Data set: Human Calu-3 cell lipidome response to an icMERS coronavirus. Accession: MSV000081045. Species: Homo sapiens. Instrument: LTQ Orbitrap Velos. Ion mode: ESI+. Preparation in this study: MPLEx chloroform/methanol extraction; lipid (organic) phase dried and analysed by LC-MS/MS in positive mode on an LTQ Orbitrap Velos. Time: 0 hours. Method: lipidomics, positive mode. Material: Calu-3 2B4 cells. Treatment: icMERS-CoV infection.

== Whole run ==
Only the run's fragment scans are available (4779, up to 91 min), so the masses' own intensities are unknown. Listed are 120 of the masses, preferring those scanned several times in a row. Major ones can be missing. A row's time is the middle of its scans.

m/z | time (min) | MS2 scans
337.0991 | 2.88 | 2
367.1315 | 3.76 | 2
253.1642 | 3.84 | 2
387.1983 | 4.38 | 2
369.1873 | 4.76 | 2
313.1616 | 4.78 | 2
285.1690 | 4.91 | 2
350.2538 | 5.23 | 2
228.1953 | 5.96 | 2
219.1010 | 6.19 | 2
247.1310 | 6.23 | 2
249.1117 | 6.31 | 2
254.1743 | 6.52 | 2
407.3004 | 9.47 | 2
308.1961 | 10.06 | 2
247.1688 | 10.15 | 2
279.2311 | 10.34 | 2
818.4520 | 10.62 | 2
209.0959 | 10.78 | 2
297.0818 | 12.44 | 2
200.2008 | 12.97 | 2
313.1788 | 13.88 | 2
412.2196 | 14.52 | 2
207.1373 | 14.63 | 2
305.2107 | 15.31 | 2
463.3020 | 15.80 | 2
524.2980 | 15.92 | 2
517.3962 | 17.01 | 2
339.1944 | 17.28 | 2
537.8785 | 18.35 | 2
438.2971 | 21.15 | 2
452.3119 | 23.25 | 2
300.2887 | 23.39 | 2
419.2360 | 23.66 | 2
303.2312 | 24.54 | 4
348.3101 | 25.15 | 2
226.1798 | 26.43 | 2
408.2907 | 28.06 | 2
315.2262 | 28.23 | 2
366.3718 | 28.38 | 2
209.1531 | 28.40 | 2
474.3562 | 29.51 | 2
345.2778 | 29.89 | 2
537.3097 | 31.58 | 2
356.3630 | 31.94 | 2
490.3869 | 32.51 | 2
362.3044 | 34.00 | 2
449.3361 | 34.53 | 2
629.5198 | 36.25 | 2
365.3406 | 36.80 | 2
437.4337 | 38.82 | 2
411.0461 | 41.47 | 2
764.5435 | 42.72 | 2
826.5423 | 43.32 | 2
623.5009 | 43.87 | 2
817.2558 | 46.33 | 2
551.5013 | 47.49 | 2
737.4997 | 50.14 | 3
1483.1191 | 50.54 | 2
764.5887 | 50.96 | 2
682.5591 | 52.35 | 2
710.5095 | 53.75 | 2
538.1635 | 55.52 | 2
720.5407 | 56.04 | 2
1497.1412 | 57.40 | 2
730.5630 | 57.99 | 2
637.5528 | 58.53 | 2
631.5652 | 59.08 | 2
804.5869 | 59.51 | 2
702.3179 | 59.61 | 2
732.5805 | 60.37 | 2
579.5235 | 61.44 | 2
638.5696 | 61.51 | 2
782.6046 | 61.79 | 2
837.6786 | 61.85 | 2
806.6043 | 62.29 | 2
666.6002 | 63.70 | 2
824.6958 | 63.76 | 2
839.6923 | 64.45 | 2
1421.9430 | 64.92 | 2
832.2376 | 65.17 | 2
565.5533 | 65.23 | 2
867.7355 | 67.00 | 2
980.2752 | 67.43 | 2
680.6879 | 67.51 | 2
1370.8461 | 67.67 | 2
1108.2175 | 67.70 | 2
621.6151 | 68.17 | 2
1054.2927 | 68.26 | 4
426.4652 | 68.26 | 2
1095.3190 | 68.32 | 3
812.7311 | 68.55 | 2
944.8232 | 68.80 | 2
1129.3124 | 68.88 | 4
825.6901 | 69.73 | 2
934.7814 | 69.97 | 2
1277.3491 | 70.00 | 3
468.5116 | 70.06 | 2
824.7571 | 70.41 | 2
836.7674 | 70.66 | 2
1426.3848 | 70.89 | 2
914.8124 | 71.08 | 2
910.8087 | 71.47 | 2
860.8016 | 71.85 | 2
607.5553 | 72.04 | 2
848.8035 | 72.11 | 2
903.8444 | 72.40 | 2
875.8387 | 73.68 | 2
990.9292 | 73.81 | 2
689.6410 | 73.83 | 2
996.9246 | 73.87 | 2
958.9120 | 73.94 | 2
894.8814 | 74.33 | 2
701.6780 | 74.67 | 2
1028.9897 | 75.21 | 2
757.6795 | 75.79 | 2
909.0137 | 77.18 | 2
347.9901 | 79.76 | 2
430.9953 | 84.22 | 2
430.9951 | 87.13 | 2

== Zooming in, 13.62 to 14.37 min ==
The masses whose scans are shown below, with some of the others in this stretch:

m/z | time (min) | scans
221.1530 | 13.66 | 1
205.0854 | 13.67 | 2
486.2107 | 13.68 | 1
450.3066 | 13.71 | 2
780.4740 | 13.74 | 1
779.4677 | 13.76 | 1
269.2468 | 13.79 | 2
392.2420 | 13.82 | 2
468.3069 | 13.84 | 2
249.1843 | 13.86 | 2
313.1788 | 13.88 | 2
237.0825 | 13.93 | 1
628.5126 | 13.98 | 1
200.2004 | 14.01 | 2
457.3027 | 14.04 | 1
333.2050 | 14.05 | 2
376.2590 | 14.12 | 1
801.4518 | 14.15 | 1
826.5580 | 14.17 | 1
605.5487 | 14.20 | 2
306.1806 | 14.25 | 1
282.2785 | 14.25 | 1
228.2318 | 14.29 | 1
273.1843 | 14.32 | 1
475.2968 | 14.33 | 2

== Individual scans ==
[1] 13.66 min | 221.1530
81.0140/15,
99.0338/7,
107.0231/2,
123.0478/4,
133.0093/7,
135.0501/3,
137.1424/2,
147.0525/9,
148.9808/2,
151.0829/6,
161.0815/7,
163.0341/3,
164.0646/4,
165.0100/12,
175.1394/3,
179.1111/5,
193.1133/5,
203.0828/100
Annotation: The ion is C14H21O2+. This scan alone may not settle the call. Some main peaks are unassigned, so the spectrum may be mixed.

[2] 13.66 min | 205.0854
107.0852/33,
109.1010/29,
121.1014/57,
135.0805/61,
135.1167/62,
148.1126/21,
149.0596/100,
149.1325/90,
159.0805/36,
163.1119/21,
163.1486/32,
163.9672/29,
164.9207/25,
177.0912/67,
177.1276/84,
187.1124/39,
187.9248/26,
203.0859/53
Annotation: The ion is C12H13O3+. This scan alone may not settle the call.

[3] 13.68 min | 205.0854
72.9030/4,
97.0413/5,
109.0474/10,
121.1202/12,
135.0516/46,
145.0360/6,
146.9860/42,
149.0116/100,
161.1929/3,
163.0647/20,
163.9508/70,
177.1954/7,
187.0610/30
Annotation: The ion is C12H13O3+. This scan alone may not settle the call. Some main peaks are unassigned, so the spectrum may be mixed.

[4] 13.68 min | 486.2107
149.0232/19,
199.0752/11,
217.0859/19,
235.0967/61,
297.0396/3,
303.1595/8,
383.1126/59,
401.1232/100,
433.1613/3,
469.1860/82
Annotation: Tentative composition C26H32NO8+.
Peaks: 469.1860 C26H29O8+ loss of NH3; 401.1232 C21H21O8+ loss of C5H11N; 383.1126 C21H19O7+; 303.1595 C18H23O4+; 235.0967 C13H15O4+; 217.0859 C13H13O3+; 199.0752 C13H11O2+; 149.0232 C8H5O3+

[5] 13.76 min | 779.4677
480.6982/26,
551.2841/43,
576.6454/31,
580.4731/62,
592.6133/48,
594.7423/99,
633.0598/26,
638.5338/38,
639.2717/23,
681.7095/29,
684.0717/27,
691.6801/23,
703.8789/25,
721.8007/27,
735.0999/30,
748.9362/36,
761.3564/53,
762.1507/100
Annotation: Tentative composition C44H68NaO10+. Some main peaks are unassigned, so the spectrum may be mixed.

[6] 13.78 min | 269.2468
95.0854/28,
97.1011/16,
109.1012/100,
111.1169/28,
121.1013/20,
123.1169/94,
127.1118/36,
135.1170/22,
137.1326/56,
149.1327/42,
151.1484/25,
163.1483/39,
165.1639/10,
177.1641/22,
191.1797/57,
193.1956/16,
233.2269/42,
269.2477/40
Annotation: Ion C17H33O2+, likely [M+H]+ of C17H32O2; structure open.
Peaks: 269.2477 precursor; 233.2269 C17H29+ loss of 2 H2O; 193.1956 C14H25+ loss of C3H8O2; 191.1797 C14H23+; 165.1639 C12H21+; 151.1484 C11H19+; 137.1326 C10H17+; 135.1170 C10H15+; 127.1118 C8H15O+; 123.1169 C9H15+; 121.1013 C9H13+; 111.1169 C8H15+; 109.1012 C8H13+; 97.1011 C7H13+; 95.0854 C7H11+

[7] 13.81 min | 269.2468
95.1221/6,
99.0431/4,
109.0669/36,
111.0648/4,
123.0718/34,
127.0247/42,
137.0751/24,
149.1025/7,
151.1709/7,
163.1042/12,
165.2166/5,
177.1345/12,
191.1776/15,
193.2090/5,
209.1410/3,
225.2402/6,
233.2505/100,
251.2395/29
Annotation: The ion is C17H33O2+. This scan alone may not settle the call. Some main peaks are unassigned, so the spectrum may be mixed.

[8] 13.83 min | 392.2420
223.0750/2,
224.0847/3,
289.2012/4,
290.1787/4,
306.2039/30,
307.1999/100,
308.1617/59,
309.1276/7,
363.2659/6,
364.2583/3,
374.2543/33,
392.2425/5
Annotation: Tentative composition C22H34NO5+. Some main peaks are unassigned, so the spectrum may be mixed.

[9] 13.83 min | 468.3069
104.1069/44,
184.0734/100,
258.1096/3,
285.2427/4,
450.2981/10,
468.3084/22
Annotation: Level 3: LPC 14:0 | C22H46NO7P | [M+H]+.
Peaks: 468.3084 precursor; 450.2981 C22H45NO6P+ loss of H2O; 184.0734 C5H15NO4P+; 104.1069 C5H14NO+

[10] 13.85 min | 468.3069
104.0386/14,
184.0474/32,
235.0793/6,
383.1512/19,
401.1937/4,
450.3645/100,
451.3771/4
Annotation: Tentative composition C22H47NO7P+. Some main peaks are unassigned, so the spectrum may be mixed.

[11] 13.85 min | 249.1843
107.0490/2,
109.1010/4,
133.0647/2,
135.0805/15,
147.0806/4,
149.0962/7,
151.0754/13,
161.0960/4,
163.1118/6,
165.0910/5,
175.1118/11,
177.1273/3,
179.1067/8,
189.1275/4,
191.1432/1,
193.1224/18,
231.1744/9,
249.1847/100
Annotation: The ion is C16H25O2+.
Peaks: 249.1847 precursor; 231.1744 C16H23O+ loss of H2O; 193.1224 C12H17O2+ loss of C4H8; 191.1432 C13H19O+ loss of C3H6O; 189.1275 C13H17O+ loss of C3H8O; 179.1067 C11H15O2+ loss of C5H10; 177.1273 C12H17O+ loss of C4H8O; 175.1118 C12H15O+ loss of C4H10O; 165.0910 C10H13O2+ loss of C6H12; 163.1118 C11H15O+ loss of C5H10O; 161.0960 C11H13O+ loss of C5H12O; 151.0754 C9H11O2+ loss of C7H14; 149.0962 C10H13O+; 147.0806 C10H11O+; 135.0805 C9H11O+; 133.0647 C9H9O+; 109.1010 C8H13+; 107.0490 C7H7O+

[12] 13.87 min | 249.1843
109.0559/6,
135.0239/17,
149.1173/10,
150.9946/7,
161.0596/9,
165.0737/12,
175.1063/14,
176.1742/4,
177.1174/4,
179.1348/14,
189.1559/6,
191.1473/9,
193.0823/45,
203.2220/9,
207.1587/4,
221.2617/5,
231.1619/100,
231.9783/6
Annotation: The ion is C16H25O2+. This scan alone may not settle the call. Some main peaks are unassigned, so the spectrum may be mixed.

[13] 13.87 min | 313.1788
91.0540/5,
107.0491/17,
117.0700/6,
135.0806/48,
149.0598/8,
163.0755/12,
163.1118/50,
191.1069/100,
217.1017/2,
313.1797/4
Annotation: The ion is C20H25O3+.
Peaks: 313.1797 precursor; 191.1069 C12H15O2+; 163.1118 C11H15O+; 163.0755 C10H11O2+; 149.0598 C9H9O2+; 135.0806 C9H11O+; 117.0700 C9H9+; 107.0491 C7H7O+; 91.0540 C7H7+

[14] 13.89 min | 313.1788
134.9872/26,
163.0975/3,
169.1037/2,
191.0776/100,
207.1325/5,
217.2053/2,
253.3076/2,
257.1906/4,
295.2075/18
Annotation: The ion is C20H25O3+. This scan alone may not settle the call. Some main peaks are unassigned, so the spectrum may be mixed.

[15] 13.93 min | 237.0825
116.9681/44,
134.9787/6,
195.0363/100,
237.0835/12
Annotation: Reads as inorganic or metal-containing ion.

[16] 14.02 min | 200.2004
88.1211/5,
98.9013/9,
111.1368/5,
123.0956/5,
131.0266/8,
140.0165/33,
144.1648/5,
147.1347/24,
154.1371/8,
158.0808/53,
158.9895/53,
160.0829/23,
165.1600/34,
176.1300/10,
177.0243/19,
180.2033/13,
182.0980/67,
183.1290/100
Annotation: Tentative composition C12H26NO+. Some main peaks are unassigned, so the spectrum may be mixed.

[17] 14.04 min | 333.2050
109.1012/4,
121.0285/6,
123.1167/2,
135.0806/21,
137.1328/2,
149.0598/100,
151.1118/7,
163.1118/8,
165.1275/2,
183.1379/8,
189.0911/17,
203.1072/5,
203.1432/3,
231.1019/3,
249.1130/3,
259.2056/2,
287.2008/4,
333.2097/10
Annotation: The ion is C20H29O4+.
Peaks: 333.2097 precursor; 287.2008 C19H27O2+ loss of CH2O2; 203.1072 C13H15O2+; 189.0911 C12H13O2+; 183.1379 C11H19O2+; 163.1118 C11H15O+; 151.1118 C10H15O+; 149.0598 C9H9O2+; 135.0806 C9H11O+; 121.0285 C7H5O2+; 109.1012 C8H13+

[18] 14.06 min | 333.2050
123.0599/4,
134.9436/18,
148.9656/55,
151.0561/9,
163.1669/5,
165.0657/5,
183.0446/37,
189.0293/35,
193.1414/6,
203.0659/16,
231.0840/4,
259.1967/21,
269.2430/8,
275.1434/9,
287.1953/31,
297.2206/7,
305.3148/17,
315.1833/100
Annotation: Tentative composition C20H29O4+. Some main peaks are unassigned, so the spectrum may be mixed.

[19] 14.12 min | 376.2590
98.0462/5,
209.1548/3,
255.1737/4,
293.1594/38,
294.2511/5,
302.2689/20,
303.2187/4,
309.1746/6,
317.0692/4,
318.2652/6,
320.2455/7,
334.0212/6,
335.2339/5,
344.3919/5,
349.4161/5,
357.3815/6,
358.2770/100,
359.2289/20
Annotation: Tentative composition C21H34N3O3+. This scan alone may not settle the call.

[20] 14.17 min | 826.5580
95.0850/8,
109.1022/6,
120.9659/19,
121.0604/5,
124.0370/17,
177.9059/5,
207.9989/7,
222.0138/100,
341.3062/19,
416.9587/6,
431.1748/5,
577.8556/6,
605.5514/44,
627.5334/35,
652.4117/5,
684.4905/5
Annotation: Tentative composition C43H82NNaO10P+.
Peaks: 605.5514 C39H73O4+; 341.3062 C21H41O3+; 222.0138 C4H10NNaO6P+; 207.9989 C3H8NNaO6P+; 124.0370 C4H7NNaO2+; 109.1022 C8H13+; 95.0850 C7H11+
Ranked candidates for C43H82NO10P [M+Na]+: CCCCCCCCC=CCCCCCCCC(=O)OC(COC(=O)CCCCCCCCCCCCCCCCC)COP(=O)(O)OCCNCC(=O)O, p=0.07; PT(18:0/18:1(9Z)), CCCCCCCCC=CCCCCCCCC(=O)OC(COC(=O)CCCCCCCCCCCCCCCCC)COP(=O)(O)OC(C)C(N)C(=O)O, p=0.06; other, p=0.87

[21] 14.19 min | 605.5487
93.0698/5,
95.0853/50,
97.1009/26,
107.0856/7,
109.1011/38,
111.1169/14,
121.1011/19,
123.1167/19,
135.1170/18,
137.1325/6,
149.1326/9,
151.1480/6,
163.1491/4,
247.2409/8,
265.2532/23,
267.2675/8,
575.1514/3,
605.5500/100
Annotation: Ion C39H73O4+, likely [M+H-H2O]+ of C39H74O5; structure open. Class: Glycerolipids.
Peaks: 605.5500 precursor; 267.2675 C18H35O+; 265.2532 C18H33O+; 247.2409 C18H31+; 163.1491 C12H19+; 151.1480 C11H19+; 149.1326 C11H17+; 137.1325 C10H17+; 135.1170 C10H15+; 123.1167 C9H15+; 121.1011 C9H13+; 111.1169 C8H15+; 109.1011 C8H13+; 107.0856 C8H11+; 97.1009 C7H13+; 95.0853 C7H11+; 93.0698 C7H9+

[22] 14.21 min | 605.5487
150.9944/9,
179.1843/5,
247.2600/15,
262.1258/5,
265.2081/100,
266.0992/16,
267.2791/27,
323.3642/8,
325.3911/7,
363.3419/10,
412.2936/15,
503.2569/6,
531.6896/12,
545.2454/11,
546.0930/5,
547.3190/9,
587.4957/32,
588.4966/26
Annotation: The ion is C39H73O4+. This scan alone may not settle the call.

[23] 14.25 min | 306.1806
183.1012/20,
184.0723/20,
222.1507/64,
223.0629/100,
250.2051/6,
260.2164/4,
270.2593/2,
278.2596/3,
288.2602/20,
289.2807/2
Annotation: Tentative composition C16H24N3O3+. This scan alone may not settle the call.

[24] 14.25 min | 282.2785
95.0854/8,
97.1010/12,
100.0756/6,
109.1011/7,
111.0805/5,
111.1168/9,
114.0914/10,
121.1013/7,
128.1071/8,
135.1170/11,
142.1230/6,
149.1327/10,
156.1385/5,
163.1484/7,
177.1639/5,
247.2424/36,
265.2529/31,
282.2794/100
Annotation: A weak lead: FA 18:1 amide, C18H35NO, [M+H]+.
Peaks: 282.2794 precursor; 265.2529 C18H33O+ loss of NH3; 247.2424 C18H31+ loss of H2O + NH3; 156.1385 C9H18NO+; 149.1327 C11H17+; 142.1230 C8H16NO+; 135.1170 C10H15+; 128.1071 C7H14NO+; 121.1013 C9H13+; 114.0914 C6H12NO+; 111.1168 C8H15+; 111.0805 C7H11O+; 109.1011 C8H13+; 100.0756 C5H10NO+; 97.1010 C7H13+; 95.0854 C7H11+

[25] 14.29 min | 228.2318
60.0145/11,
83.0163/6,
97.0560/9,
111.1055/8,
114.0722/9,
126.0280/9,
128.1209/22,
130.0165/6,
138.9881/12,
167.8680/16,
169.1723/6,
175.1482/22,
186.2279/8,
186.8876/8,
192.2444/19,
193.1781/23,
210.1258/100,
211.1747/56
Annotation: Tentative composition C14H30NO+. This scan alone may not settle the call. Some main peaks are unassigned, so the spectrum may be mixed.

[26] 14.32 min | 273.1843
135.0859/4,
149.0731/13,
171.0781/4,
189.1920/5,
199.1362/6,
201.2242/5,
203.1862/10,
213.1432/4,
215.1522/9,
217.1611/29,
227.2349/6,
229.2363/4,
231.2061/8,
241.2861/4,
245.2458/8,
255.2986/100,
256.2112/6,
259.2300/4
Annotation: Tentative composition C18H25O2+. This scan alone may not settle the call. Some main peaks are unassigned, so the spectrum may be mixed.

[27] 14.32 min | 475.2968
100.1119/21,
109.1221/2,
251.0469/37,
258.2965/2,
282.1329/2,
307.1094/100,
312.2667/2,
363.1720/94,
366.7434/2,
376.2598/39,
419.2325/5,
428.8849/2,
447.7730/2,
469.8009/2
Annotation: Ion C28H44O4P+, likely [M+H]+ of C28H43O4P; structure open. Class: Organic phosphoric acids and derivatives.
Peaks: 363.1720 C20H28O4P+; 307.1094 C16H20O4P+; 251.0469 C12H12O4P+
Ranked candidates for C28H43O4P [M+H]+: bis(2,4-ditert-butylphenyl) hydrogen phosphate, CC(C)(C)c1ccc(OP(=O)(O)Oc2ccc(C(C)(C)C)cc2C(C)(C)C)c(C(C)(C)C)c1, p=0.34; other, p=0.66

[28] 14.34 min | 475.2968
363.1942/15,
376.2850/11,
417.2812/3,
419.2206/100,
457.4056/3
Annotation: The ion is C28H44O4P+. This scan alone may not settle the call. Some main peaks are unassigned, so the spectrum may be mixed.

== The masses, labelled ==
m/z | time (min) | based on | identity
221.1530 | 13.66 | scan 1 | probably C14H21O2+ (the spectrum may be mixed)
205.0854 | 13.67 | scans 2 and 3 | probably C12H13O3+
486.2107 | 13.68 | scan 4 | tentatively C26H32NO8+
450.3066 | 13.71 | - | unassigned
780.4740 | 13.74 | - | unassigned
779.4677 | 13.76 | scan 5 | tentatively C44H68NaO10+ (the spectrum may be mixed)
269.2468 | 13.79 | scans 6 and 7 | probably C17H32O2 [M+H]+
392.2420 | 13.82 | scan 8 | tentatively C22H34NO5+ (the spectrum may be mixed)
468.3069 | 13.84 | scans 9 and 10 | LPC 14:0, C22H46NO7P [M+H]+
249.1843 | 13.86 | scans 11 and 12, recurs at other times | C16H25O2+ (perhaps background, or a peak's tail)
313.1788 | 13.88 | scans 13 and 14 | C20H25O3+
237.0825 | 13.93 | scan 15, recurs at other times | probably an inorganic or metal-containing ion (perhaps background, or a peak's tail)
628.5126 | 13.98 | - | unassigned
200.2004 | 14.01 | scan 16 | tentatively C12H26NO+ (the spectrum may be mixed)
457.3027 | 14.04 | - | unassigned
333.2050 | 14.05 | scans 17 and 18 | C20H29O4+
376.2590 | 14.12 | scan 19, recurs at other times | tentatively C21H34N3O3+ (perhaps background, or a peak's tail)
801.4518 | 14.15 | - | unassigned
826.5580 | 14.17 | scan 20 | tentatively C43H82NNaO10P+
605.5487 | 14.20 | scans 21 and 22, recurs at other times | probably C39H74O5 [M+H-H2O]+ (perhaps background, or a peak's tail)
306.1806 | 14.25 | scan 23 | tentatively C16H24N3O3+
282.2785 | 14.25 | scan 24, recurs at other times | tentatively FA 18:1 amide, C18H35NO [M+H]+, usually a lab contaminant (perhaps background, or a peak's tail)
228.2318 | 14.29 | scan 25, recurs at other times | tentatively C14H30NO+ (the spectrum may be mixed) (perhaps background, or a peak's tail)
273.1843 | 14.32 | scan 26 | tentatively C18H25O2+ (the spectrum may be mixed)
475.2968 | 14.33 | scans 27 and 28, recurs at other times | probably C28H43O4P [M+H]+ (perhaps background, or a peak's tail)